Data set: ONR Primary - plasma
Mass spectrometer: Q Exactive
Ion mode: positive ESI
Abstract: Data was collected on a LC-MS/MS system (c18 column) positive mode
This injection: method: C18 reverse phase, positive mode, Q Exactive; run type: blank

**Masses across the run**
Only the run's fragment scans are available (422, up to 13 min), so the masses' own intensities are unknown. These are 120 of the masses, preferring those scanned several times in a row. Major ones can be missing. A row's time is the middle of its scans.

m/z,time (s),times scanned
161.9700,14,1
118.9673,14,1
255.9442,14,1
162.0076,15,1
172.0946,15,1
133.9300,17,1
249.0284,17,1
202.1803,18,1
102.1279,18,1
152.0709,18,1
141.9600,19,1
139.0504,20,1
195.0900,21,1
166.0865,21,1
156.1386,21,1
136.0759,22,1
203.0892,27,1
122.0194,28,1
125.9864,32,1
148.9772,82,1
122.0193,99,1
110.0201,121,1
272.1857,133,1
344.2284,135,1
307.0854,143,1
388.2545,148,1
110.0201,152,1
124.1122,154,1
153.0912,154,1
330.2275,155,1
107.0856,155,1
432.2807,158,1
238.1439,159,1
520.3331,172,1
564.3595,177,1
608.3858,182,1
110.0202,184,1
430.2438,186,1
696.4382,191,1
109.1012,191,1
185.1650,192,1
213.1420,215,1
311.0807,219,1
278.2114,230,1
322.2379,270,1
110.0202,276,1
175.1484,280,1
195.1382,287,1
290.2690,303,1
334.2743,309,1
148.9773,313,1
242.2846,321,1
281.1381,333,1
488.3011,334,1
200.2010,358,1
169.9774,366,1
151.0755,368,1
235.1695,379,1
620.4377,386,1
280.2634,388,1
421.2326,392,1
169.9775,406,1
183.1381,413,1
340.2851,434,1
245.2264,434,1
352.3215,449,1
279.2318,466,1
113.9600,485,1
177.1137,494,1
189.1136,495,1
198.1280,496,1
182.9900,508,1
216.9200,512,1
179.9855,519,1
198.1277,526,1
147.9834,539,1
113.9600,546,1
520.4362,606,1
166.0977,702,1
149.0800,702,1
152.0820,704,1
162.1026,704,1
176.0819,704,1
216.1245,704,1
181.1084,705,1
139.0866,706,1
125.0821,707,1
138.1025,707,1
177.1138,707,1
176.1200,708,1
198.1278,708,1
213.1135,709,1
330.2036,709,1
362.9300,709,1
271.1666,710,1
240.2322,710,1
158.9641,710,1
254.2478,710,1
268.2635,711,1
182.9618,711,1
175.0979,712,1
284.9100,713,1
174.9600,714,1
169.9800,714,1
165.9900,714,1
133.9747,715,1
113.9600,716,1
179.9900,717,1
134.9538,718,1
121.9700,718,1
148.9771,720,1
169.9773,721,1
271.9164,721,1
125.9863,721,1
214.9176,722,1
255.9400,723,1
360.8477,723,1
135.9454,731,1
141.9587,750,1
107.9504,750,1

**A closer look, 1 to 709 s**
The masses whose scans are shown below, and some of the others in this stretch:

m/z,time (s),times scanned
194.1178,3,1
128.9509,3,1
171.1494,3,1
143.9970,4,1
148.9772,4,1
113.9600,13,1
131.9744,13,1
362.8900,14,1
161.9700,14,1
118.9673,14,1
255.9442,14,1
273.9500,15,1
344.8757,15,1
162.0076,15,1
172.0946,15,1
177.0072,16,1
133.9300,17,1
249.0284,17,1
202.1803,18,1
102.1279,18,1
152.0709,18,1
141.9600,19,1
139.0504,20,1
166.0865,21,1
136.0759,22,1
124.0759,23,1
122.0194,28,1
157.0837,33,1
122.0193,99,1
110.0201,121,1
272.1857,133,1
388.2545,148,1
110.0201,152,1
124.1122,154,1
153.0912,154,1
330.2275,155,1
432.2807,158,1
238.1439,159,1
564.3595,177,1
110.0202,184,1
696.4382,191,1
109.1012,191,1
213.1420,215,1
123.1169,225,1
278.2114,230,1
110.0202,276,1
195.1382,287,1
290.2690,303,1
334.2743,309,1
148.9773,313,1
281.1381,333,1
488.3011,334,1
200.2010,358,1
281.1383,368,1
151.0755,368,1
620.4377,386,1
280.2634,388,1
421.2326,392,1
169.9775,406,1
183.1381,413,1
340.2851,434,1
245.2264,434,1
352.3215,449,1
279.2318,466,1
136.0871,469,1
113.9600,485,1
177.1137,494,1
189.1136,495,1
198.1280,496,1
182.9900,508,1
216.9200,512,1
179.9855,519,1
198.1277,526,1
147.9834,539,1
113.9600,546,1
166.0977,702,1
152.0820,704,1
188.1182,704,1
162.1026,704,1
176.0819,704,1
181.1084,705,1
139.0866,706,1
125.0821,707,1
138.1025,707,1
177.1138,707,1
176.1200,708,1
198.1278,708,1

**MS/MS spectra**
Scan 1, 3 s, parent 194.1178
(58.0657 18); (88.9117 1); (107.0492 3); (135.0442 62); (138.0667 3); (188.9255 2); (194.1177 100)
Precursor loses C3H9N to 135.0442. Tentatively (4-carboxyphenyl)methyl-trimethylazanium, C[N+](C)(C)Cc1ccc(C(=O)O)cc1 (C11H16NO2, [M]+).
Structure candidates for C11H16NO2 [M]+, most likely first: (4-carboxyphenyl)methyl-trimethylazanium, C[N+](C)(C)Cc1ccc(C(=O)O)cc1: 0.58 | (3-carboxyphenyl)methyl-trimethylazanium, C[N+](C)(C)Cc1cccc(C(=O)O)c1: 0.06 | other: 0.36

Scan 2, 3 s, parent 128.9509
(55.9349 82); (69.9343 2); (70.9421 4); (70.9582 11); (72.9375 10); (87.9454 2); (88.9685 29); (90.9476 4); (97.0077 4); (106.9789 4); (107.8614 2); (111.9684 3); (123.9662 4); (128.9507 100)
Likely inorganic or metal-containing ion.

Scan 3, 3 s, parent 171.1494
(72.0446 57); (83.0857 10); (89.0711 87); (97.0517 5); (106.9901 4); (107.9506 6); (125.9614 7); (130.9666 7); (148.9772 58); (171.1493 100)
Tentatively 3-Cyclohexyl-1,1-dimethylurea, CN(C)C(=O)NC1CCCCC1 (C9H18N2O, [M+H]+).
Structure candidates for C9H18N2O [M+H]+, most likely first: 3-Cyclohexyl-1,1-dimethylurea, CN(C)C(=O)NC1CCCCC1: 0.58 | other: 0.42

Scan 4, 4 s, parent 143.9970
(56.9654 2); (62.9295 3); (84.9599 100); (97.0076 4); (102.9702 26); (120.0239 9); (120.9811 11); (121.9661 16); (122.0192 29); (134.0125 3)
Likely inorganic or metal-containing ion. This scan alone may not settle the call.

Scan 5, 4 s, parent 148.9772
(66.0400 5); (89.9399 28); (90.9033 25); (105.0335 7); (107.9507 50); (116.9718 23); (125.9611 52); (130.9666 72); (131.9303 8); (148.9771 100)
Likely inorganic or metal-containing ion.

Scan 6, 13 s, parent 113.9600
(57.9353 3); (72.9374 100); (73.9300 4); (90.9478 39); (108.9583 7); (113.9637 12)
Likely inorganic or metal-containing ion.

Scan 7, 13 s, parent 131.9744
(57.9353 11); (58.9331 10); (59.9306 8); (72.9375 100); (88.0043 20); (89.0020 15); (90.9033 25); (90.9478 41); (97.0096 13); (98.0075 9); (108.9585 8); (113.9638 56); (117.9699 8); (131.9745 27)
Probably not a sample metabolite as such: iron adduct ion, FeC2H6NO2+.

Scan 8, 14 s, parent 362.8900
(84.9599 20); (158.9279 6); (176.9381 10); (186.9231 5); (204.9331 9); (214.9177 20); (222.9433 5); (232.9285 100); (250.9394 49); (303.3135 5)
Likely inorganic or metal-containing ion.

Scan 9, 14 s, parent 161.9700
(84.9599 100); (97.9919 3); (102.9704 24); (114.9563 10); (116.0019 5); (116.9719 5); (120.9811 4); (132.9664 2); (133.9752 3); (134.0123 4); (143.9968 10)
Likely inorganic or metal-containing ion.

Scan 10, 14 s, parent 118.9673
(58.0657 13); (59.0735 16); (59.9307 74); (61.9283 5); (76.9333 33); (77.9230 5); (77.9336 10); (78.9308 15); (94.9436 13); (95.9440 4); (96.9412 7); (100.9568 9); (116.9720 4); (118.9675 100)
Likely inorganic or metal-containing ion.

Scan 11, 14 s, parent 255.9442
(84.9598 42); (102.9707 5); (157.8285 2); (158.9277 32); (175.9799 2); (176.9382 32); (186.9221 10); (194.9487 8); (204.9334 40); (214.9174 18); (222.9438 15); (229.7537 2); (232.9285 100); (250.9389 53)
Likely inorganic or metal-containing ion.

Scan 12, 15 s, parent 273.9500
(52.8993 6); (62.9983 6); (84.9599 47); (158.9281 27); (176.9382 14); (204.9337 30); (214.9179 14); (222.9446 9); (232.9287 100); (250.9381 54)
Likely inorganic or metal-containing ion.

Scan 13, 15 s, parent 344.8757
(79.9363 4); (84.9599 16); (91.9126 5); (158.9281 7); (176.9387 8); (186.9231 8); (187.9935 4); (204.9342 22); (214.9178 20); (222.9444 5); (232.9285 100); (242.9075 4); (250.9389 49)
Likely inorganic or metal-containing ion.

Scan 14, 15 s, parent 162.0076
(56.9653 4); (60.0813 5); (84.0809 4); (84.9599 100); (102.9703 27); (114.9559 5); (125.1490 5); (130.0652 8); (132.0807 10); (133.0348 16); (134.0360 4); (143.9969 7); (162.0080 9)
Probably not a sample metabolite as such: calcium adduct ion, CaC3H8NO4+.

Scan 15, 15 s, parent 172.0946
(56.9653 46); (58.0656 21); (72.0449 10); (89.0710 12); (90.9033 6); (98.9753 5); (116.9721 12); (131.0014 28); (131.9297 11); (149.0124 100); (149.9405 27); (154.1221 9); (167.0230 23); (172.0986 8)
Fragments with one fitting formula: 58.0656 C3H8N+.

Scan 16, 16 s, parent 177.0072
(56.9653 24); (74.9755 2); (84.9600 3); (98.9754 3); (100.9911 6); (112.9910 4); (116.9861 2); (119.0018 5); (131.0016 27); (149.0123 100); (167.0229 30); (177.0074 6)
Probably not a sample metabolite as such: calcium adduct ion, CaC4H9O5+.

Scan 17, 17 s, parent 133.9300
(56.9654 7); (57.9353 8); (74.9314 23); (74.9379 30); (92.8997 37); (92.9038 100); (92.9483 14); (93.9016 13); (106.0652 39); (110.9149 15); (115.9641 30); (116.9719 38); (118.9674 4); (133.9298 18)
Likely inorganic or metal-containing ion.

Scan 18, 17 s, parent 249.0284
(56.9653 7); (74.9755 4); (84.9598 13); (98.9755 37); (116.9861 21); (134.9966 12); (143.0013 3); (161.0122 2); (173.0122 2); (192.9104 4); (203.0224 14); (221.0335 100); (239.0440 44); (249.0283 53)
Probably not a sample metabolite as such: calcium adduct ion, CaC7H13O7+.

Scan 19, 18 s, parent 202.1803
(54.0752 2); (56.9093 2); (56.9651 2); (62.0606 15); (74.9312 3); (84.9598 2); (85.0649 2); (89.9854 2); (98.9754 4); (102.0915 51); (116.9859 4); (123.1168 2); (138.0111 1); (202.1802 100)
[M+H]+ of C11H23NO2, probably 4-Hydroxy-1-(2-hydroxyethyl)-2,2,6,6-tetramethylpiperidine, CC1(C)CC(O)CC(C)(C)N1CCO. This scan alone may not settle the call.
Structure candidates for C11H23NO2 [M+H]+, most likely first: 4-Hydroxy-1-(2-hydroxyethyl)-2,2,6,6-tetramethylpiperidine, CC1(C)CC(O)CC(C)(C)N1CCO: 0.76 | other: 0.24

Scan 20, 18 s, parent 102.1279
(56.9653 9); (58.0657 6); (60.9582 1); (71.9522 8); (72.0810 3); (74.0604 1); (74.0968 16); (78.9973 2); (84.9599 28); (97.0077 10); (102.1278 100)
Precursor loses C2H4 to 74.0968. Ion formula C6H16N+; adduct and structure open.

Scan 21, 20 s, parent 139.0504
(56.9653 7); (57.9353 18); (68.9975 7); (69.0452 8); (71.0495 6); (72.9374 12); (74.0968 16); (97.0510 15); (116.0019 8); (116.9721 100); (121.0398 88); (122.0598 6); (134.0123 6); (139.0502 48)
Precursor loses H2O to 121.0398. Ion formula C6H7N2O2+; adduct and structure open.

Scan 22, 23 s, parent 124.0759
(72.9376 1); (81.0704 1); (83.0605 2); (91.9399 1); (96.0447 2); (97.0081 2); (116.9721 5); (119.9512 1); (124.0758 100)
Precursor loses C2H4 to 96.0447, HNCO to 81.0704. Ion formula probably C7H10NO+.

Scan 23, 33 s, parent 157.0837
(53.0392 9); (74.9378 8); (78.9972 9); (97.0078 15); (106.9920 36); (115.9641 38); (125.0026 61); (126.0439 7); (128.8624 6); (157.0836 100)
Ion formula probably C6H14NaO3+. The call may need more than this one scan. Much of the strong signal is not assigned to this ion.

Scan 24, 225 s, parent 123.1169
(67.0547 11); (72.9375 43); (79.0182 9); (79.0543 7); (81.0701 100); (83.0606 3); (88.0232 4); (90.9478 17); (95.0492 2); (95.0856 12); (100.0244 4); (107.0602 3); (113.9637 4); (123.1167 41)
Precursor loses C2H4 to 95.0856, C3H6 to 81.0701, C4H8 to 67.0547. Ion formula C9H15+; adduct and structure open. This scan alone may not settle the call.

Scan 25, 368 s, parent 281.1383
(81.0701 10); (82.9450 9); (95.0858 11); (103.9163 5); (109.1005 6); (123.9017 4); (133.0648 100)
Ion C15H21O5+, likely [M+H]+ of C15H20O5; structure open.

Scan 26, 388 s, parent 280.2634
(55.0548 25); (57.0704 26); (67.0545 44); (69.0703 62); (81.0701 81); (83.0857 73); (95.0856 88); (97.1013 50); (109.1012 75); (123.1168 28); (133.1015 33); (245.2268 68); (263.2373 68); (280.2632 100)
Precursor loses NH3 to 263.2373, H2O + NH3 to 245.2268. Ion formula C18H34NO+; adduct and structure open. Class: Fatty Acyls.

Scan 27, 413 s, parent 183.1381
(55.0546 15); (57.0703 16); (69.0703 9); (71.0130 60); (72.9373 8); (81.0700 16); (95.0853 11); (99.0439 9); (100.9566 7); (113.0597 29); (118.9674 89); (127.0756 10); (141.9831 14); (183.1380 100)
Precursor loses C4H8 to 127.0756. Ion formula probably C11H19O2+.
Structure candidates for C11H18O2 [M+H]+, most likely first: 2-hexyl-2,3-dihydropyran-4-one, CCCCCCC1CC(=O)C=CO1: 0.21 | 4-hexyl-3-hydroxycyclopent-2-en-1-one, CCCCCCC1CC(=O)C=C1O: 0.09 | undec-1-ene-1,3-dione, CCCCCCCCC(=O)C=C=O: 0.07 | 2,2-dipropyl-3H-pyran-4-one, CCCC1(CCC)CC(=O)C=CO1: 0.03 | other: 0.60

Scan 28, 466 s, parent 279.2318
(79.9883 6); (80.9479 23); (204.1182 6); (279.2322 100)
Ion formula probably C18H31O2+.

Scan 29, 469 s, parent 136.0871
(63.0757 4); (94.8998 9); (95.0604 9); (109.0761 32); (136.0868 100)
Precursor loses HCN to 109.0761. Ion C7H10N3+, likely [M+H]+ of C7H9N3; structure open.
Structure candidates for C7H9N3 [M+H]+, most likely first: 6,7-dihydro-5H-cyclopenta[d]pyrimidin-4-amine, Nc1ncnc2c1CCC2: 0.28 | 1-methanimidoyl-6-methylpyridin-2-imine, Cc1cccc(=N)n1C=N: 0.04 | other: 0.68

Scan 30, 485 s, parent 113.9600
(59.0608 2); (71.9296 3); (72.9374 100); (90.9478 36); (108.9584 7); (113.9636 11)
Likely inorganic or metal-containing ion.

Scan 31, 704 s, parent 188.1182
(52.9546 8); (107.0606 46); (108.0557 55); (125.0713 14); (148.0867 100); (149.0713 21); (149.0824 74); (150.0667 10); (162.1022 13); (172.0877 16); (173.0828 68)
Ion formula probably C11H14N3+. The call may need more than this one scan.

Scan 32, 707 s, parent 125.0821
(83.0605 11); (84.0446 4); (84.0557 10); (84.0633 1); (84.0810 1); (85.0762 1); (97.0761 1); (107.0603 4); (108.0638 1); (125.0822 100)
Fragments with one fitting formula: 97.0761 C5H9N2+, 84.0810 C5H10N+, 84.0557 C3H6N3+, 84.0446 C4H6NO+, 83.0605 C4H7N2+. Often a marker: 84.0446 (glutamate or glutamine fragment); isomers are possible.

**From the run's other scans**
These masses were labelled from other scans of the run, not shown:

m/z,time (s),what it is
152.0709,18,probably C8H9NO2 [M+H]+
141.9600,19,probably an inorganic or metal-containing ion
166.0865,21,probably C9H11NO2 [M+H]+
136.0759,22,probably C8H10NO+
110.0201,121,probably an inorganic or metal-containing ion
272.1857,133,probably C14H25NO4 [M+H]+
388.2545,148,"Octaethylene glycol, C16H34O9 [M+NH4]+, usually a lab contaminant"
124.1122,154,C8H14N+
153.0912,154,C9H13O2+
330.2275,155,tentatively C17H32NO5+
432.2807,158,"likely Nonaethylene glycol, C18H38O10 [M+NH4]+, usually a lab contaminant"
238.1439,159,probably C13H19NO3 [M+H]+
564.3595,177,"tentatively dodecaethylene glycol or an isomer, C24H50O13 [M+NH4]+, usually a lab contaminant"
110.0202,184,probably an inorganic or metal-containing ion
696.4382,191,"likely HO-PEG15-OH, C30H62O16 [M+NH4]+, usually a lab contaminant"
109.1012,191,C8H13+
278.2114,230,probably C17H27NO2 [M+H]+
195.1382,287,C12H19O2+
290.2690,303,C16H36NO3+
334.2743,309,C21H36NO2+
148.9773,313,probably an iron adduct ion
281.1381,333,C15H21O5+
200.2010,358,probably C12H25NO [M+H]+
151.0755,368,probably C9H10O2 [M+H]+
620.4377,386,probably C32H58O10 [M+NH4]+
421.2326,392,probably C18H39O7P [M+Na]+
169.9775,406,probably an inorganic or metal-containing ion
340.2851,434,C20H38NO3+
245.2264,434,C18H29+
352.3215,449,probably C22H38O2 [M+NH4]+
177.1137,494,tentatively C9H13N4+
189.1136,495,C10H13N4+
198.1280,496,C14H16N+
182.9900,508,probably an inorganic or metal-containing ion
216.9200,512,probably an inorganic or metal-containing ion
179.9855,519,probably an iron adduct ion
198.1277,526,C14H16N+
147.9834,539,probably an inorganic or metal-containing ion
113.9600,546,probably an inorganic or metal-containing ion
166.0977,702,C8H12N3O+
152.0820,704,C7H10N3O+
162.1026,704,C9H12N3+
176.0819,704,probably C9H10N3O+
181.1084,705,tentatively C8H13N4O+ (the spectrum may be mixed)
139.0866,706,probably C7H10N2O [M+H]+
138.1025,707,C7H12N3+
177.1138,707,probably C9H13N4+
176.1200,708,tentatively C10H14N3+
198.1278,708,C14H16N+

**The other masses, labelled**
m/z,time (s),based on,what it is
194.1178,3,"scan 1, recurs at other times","tentatively (4-carboxyphenyl)methyl-trimethylazanium, C11H16NO2 [M]+, usually a lab contaminant (perhaps background, or a peak's tail)"
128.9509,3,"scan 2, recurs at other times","probably an inorganic or metal-containing ion (perhaps background, or a peak's tail)"
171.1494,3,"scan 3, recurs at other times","tentatively 3-Cyclohexyl-1,1-dimethylurea, C9H18N2O [M+H]+ (perhaps background, or a peak's tail)"
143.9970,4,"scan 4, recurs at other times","probably an inorganic or metal-containing ion (perhaps background, or a peak's tail)"
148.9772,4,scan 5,probably an inorganic or metal-containing ion
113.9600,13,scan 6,probably an inorganic or metal-containing ion
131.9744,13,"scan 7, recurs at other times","probably an iron adduct ion (perhaps background, or a peak's tail)"
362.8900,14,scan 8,probably an inorganic or metal-containing ion
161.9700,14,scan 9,probably an inorganic or metal-containing ion
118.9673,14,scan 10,probably an inorganic or metal-containing ion
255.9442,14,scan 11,probably an inorganic or metal-containing ion
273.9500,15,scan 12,probably an inorganic or metal-containing ion
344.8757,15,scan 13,probably an inorganic or metal-containing ion
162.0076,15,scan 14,probably a calcium adduct ion
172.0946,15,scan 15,unlabelled
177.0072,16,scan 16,probably a calcium adduct ion
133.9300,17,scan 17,probably an inorganic or metal-containing ion
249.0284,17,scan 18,probably a calcium adduct ion
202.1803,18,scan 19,"likely 4-Hydroxy-1-(2-hydroxyethyl)-2,2,6,6-tetramethylpiperidine, C11H23NO2 [M+H]+, usually a lab contaminant"
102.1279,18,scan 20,probably C6H16N+
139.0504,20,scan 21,probably C6H7N2O2+
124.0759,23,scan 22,tentatively C7H10NO+
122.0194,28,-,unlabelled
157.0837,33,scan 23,tentatively C6H14NaO3+ (the spectrum may be mixed)
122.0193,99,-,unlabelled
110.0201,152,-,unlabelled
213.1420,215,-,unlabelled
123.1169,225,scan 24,probably C9H15+
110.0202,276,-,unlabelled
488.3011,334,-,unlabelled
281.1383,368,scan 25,probably C15H20O5 [M+H]+
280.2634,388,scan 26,C18H34NO+
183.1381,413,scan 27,tentatively C11H19O2+
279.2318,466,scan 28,tentatively C18H31O2+
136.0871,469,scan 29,probably C7H9N3 [M+H]+
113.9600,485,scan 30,probably an inorganic or metal-containing ion
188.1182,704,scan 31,tentatively C11H14N3+
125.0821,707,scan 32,unlabelled